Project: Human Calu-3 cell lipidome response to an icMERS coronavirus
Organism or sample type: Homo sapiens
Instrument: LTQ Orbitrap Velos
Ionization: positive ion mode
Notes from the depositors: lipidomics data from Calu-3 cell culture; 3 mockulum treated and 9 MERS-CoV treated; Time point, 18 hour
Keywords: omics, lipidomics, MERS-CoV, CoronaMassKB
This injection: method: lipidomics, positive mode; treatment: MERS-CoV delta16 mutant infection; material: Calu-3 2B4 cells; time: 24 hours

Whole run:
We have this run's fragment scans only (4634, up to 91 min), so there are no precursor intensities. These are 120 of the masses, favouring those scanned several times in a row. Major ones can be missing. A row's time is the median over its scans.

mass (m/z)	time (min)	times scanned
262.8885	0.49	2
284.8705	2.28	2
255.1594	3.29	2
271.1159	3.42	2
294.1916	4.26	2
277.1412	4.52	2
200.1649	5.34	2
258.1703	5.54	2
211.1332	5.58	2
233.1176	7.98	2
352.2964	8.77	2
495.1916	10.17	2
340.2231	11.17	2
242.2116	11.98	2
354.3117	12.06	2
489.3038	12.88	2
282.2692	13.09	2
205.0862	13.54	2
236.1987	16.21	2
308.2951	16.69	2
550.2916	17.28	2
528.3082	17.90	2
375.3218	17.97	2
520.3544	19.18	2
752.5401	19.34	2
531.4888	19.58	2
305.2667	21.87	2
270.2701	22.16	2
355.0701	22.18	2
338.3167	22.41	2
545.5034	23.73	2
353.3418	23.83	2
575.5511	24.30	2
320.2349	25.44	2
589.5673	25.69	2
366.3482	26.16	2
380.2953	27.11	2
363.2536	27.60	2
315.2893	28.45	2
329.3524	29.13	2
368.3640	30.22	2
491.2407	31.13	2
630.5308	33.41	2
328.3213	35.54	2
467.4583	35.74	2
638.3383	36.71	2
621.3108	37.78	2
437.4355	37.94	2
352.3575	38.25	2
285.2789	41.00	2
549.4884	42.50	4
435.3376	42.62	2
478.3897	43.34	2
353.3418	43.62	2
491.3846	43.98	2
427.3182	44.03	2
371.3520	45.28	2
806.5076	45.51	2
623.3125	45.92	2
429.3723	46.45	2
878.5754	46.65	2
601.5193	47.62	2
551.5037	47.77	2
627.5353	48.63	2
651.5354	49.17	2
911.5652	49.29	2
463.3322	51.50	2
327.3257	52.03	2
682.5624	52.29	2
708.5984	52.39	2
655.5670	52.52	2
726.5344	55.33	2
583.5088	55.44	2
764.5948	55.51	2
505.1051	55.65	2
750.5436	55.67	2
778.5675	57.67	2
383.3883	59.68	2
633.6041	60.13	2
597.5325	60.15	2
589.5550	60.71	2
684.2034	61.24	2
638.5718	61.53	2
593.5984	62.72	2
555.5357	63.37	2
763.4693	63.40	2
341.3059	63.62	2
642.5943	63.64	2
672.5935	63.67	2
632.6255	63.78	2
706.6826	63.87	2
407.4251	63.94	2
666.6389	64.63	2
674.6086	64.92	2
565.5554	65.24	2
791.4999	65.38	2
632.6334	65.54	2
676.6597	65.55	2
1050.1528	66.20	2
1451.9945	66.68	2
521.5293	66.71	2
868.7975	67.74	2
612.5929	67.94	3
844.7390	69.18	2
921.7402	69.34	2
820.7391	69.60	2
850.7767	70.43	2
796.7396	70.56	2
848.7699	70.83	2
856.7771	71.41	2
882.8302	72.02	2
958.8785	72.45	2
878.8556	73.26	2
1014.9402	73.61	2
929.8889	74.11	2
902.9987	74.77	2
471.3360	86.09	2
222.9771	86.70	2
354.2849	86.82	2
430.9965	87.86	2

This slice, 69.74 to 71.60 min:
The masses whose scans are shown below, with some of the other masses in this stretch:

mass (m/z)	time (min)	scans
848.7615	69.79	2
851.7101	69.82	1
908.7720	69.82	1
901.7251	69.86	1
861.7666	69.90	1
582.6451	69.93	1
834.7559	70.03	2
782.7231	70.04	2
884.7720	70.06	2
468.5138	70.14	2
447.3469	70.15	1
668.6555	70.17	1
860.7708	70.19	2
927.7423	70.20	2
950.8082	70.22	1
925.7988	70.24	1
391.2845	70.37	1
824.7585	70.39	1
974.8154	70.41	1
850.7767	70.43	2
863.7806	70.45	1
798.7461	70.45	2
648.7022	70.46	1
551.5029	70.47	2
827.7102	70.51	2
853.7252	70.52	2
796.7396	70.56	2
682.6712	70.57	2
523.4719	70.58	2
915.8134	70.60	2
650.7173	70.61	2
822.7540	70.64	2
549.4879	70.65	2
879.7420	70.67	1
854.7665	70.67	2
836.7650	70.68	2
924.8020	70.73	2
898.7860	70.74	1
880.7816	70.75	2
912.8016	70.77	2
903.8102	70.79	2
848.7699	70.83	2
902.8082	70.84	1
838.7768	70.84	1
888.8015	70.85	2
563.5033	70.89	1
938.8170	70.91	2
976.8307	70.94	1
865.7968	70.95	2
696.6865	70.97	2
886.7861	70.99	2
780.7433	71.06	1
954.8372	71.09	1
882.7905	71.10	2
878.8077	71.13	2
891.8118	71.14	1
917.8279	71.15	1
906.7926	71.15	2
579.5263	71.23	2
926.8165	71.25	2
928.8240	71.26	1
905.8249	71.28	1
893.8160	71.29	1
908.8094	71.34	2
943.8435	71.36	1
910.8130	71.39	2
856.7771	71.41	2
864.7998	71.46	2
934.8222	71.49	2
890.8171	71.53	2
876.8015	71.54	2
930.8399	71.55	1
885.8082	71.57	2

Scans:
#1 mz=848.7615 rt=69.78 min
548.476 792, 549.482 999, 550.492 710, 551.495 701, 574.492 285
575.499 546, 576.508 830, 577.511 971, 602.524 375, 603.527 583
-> Ion formula probably C53H100NO6+. The selected precursor is its M+2 isotope peak.

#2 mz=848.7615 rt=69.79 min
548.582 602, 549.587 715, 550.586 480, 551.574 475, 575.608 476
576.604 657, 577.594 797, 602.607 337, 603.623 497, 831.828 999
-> The ion is C53H100NO6+. The selected precursor is its M+2 isotope peak.

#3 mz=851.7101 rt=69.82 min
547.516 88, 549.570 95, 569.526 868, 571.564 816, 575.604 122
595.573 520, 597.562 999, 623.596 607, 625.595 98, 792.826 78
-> C53H96NaO6+; most likely C53H96O6 as [M+Na]+. No structure assigned. A better scan would help confirm this. (p = 0.80).
Peak formulas, by exact mass:
- m/z 625.595 C43H77O2+
- m/z 623.596 C40H79O4+
- m/z 571.564 C36H75O4+
- m/z 569.526 C37H70NaO2+

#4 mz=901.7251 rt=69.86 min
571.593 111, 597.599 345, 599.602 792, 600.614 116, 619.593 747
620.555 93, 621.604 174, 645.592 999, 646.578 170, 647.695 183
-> The ion is C57H98NaO6+. A better scan would help confirm this.

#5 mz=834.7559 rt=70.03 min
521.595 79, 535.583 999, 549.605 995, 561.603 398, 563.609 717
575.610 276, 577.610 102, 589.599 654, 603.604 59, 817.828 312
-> Ion formula probably C52H100NO6+. A better scan would help confirm this.

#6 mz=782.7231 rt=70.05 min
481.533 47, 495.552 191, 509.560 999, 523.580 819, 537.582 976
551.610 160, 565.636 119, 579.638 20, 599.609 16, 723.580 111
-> Ion formula probably C48H96NO6+.

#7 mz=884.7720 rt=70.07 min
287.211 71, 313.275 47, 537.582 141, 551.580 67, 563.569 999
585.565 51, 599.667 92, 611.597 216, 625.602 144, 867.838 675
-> Ion formula probably C56H102NO6+. Some main peaks are unassigned, so the spectrum may be mixed.

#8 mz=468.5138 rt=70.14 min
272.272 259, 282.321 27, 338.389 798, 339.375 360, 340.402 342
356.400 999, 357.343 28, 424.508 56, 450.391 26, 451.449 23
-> The ion is C31H66NO+. A better scan would help confirm this.

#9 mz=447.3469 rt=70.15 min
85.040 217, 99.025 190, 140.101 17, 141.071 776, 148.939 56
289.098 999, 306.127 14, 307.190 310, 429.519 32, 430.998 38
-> Ion formula probably C28H47O4+. Some main peaks are unassigned, so the spectrum may be mixed.

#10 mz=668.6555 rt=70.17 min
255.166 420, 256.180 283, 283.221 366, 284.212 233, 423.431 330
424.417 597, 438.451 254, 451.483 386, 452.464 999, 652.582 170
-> Ion formula probably C42H86NO4+.

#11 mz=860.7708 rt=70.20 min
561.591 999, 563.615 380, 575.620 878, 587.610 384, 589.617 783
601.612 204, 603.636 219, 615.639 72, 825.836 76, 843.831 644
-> Ion formula probably C54H102NO6+. A better scan would help confirm this.

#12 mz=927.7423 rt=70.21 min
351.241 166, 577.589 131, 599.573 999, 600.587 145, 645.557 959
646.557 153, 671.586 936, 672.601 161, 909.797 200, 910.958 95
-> Ion formula probably C59H100NaO6+.
Peak formulas, by exact mass:
- m/z 645.557 C43H74NaO2+
- m/z 600.587 C41H76O2+•
- m/z 599.573 C39H76NaO2+

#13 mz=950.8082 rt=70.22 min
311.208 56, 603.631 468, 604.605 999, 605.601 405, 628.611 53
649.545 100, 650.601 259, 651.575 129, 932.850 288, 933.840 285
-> Ion formula probably C61H106NO6+. The selected precursor is its M+2 isotope peak. (p = 0.88)

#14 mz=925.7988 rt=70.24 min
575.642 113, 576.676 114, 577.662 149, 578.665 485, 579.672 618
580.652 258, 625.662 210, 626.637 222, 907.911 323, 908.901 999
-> Ion formula probably C58H105N2O6+. This ion alone may not settle the call.

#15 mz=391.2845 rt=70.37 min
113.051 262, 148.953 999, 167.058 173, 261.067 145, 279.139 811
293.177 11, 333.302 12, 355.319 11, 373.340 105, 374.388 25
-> Ion formula probably C24H39O4+. A better scan would help confirm this. Some main peaks are unassigned, so the spectrum may be mixed.

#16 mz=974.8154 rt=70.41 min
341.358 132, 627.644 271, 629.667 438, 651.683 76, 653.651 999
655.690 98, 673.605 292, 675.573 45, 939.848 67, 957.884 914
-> Ion formula probably C63H108NO6+.

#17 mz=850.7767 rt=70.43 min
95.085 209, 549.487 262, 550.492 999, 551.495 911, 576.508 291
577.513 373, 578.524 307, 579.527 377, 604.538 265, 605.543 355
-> Ion formula probably C53H102NO6+. The selected precursor is its M+2 isotope peak.

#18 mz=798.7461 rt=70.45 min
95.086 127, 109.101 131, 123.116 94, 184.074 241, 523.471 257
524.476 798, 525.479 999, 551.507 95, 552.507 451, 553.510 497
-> Ion formula probably C49H98NO6+. The selected precursor is its M+2 isotope peak.

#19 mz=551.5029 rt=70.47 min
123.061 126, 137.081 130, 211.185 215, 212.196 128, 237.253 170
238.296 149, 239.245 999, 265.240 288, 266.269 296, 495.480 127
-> The ion is C35H67O4+. A better scan would help confirm this.

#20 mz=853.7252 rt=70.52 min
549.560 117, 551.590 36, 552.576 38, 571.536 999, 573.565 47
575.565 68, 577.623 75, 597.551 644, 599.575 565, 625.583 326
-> The ion is C53H98NaO6+. A better scan would help confirm this.

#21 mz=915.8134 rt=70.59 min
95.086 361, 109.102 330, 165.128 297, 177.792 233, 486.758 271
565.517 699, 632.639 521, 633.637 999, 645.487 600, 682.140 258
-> Ion formula probably C57H107N2O6+. This ion alone may not settle the call.

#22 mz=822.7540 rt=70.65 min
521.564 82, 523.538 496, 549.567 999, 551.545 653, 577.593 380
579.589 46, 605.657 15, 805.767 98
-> Ion formula probably C51H100NO6+. A better scan would help confirm this.

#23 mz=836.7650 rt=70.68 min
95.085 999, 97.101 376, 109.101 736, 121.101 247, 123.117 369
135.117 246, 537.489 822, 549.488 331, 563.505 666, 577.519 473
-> By mass alone: 135.117 C10H15+, 123.117 C9H15+, 121.101 C9H13+, 109.101 C8H13+, 97.101 C7H13+, 95.085 C7H11+. No confident formula. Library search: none.

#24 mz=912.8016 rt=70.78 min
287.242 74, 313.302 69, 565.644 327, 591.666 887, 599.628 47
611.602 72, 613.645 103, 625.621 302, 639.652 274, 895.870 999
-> Ion formula probably C58H106NO6+.

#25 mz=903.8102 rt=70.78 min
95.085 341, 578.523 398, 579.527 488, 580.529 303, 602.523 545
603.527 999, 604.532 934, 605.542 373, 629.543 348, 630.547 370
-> By mass alone: 95.085 C7H11+. No confident formula. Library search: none. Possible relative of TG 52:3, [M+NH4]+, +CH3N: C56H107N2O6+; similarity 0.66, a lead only.

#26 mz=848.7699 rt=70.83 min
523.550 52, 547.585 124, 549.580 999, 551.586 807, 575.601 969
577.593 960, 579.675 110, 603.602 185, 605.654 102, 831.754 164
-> Ion formula probably C53H102NO6+. A better scan would help confirm this.

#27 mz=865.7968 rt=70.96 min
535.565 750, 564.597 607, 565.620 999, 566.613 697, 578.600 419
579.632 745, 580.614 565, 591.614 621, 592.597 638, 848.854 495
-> Ion formula probably C53H105N2O6+. This ion alone may not settle the call.

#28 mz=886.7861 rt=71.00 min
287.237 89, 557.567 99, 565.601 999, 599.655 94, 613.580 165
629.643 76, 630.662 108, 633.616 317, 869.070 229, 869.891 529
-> Ion formula probably C56H104NO6+.

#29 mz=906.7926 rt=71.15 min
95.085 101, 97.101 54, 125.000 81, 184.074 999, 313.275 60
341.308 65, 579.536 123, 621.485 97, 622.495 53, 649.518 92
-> By mass alone: 97.101 C7H13+, 95.085 C7H11+. No confident formula. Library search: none.

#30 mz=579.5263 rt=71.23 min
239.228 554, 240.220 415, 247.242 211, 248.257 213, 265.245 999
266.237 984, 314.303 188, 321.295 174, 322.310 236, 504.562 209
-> Ion formula probably C37H69O4+. The selected precursor is its M+2 isotope peak.

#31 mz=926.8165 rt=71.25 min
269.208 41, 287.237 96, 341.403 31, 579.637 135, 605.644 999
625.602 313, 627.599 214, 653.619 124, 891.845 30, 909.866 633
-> The ion is C59H108NO6+. A better scan would help confirm this.

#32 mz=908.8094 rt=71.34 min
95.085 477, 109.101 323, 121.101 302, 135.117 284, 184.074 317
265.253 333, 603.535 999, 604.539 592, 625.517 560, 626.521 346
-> By mass alone: 135.117 C10H15+, 121.101 C9H13+, 109.101 C8H13+, 95.085 C7H11+. No confident formula. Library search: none.

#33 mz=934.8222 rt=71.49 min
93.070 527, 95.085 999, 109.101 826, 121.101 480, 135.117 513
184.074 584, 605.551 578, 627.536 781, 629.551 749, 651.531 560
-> By mass alone: 135.117 C10H15+, 121.101 C9H13+, 109.101 C8H13+, 95.085 C7H11+, 93.070 C7H9+. No confident formula. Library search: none.

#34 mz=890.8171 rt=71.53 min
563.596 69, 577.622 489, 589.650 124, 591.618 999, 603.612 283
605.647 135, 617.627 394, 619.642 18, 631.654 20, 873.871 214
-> The ion is C56H108NO6+. A better scan would help confirm this.

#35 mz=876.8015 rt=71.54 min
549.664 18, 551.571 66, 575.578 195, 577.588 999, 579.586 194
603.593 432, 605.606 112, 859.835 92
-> The ion is C55H106NO6+. A better scan would help confirm this.

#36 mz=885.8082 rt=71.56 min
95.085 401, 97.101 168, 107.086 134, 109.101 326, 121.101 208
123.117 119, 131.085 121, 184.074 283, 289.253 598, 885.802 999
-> By mass alone: 131.085 C10H11+, 123.117 C9H15+, 121.101 C9H13+, 109.101 C8H13+, 107.086 C8H11+, 97.101 C7H13+, 95.085 C7H11+. No confident formula. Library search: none.

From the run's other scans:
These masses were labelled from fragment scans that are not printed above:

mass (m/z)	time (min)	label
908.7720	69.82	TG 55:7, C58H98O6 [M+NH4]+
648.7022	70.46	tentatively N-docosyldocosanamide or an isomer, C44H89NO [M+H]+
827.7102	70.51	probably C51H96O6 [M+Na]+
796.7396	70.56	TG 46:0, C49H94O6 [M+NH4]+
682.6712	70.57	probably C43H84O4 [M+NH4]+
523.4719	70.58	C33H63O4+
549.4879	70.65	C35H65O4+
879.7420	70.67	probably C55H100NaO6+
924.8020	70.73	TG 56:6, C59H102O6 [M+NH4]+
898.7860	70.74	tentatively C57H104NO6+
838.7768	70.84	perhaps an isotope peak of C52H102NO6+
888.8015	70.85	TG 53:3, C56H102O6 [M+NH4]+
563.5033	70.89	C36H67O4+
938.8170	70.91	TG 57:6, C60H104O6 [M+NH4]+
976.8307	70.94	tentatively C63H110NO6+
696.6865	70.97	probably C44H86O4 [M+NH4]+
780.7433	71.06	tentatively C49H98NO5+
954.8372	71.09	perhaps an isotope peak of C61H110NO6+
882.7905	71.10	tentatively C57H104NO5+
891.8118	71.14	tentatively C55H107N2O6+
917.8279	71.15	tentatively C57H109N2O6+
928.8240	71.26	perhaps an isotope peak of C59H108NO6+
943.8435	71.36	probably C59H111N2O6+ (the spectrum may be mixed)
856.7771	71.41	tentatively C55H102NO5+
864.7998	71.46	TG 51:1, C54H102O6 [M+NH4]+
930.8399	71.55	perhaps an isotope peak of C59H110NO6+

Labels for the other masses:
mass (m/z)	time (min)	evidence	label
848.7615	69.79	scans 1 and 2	perhaps an isotope peak of C53H100NO6+
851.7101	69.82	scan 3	probably C53H96O6 [M+Na]+
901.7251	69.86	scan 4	probably C57H98NaO6+
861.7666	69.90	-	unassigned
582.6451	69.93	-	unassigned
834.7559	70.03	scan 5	tentatively C52H100NO6+
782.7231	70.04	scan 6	tentatively C48H96NO6+
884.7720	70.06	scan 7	tentatively C56H102NO6+ (the spectrum may be mixed)
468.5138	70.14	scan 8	probably C31H66NO+
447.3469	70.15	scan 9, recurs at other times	tentatively C28H47O4+ (the spectrum may be mixed) (perhaps background, or a peak's tail)
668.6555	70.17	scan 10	tentatively C42H86NO4+
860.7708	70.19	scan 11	tentatively C54H102NO6+
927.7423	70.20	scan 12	tentatively C59H100NaO6+
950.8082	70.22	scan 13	perhaps an isotope peak of C61H106NO6+
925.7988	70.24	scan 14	tentatively C58H105N2O6+
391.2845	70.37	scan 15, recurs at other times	tentatively C24H39O4+ (the spectrum may be mixed) (perhaps background, or a peak's tail)
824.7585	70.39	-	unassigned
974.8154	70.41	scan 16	tentatively C63H108NO6+
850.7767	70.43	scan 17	perhaps an isotope peak of C53H102NO6+
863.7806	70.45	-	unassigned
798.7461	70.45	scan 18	perhaps an isotope peak of C49H98NO6+
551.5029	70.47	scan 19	probably C35H67O4+
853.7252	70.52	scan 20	probably C53H98NaO6+
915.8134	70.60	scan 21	tentatively C57H107N2O6+
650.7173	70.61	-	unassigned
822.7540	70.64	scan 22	tentatively C51H100NO6+
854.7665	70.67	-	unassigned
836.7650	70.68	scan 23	unassigned
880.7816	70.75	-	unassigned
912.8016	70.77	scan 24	tentatively C58H106NO6+
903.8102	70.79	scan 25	unassigned
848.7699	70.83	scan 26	tentatively C53H102NO6+
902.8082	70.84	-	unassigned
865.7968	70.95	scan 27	tentatively C53H105N2O6+
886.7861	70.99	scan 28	tentatively C56H104NO6+
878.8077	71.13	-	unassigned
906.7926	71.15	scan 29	unassigned
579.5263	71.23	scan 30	perhaps an isotope peak of C37H69O4+
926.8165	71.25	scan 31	probably C59H108NO6+
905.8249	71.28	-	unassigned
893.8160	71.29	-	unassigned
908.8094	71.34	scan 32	unassigned
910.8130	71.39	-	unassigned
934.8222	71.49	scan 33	unassigned
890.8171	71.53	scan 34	probably C56H108NO6+
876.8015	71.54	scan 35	probably C55H106NO6+
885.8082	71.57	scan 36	unassigned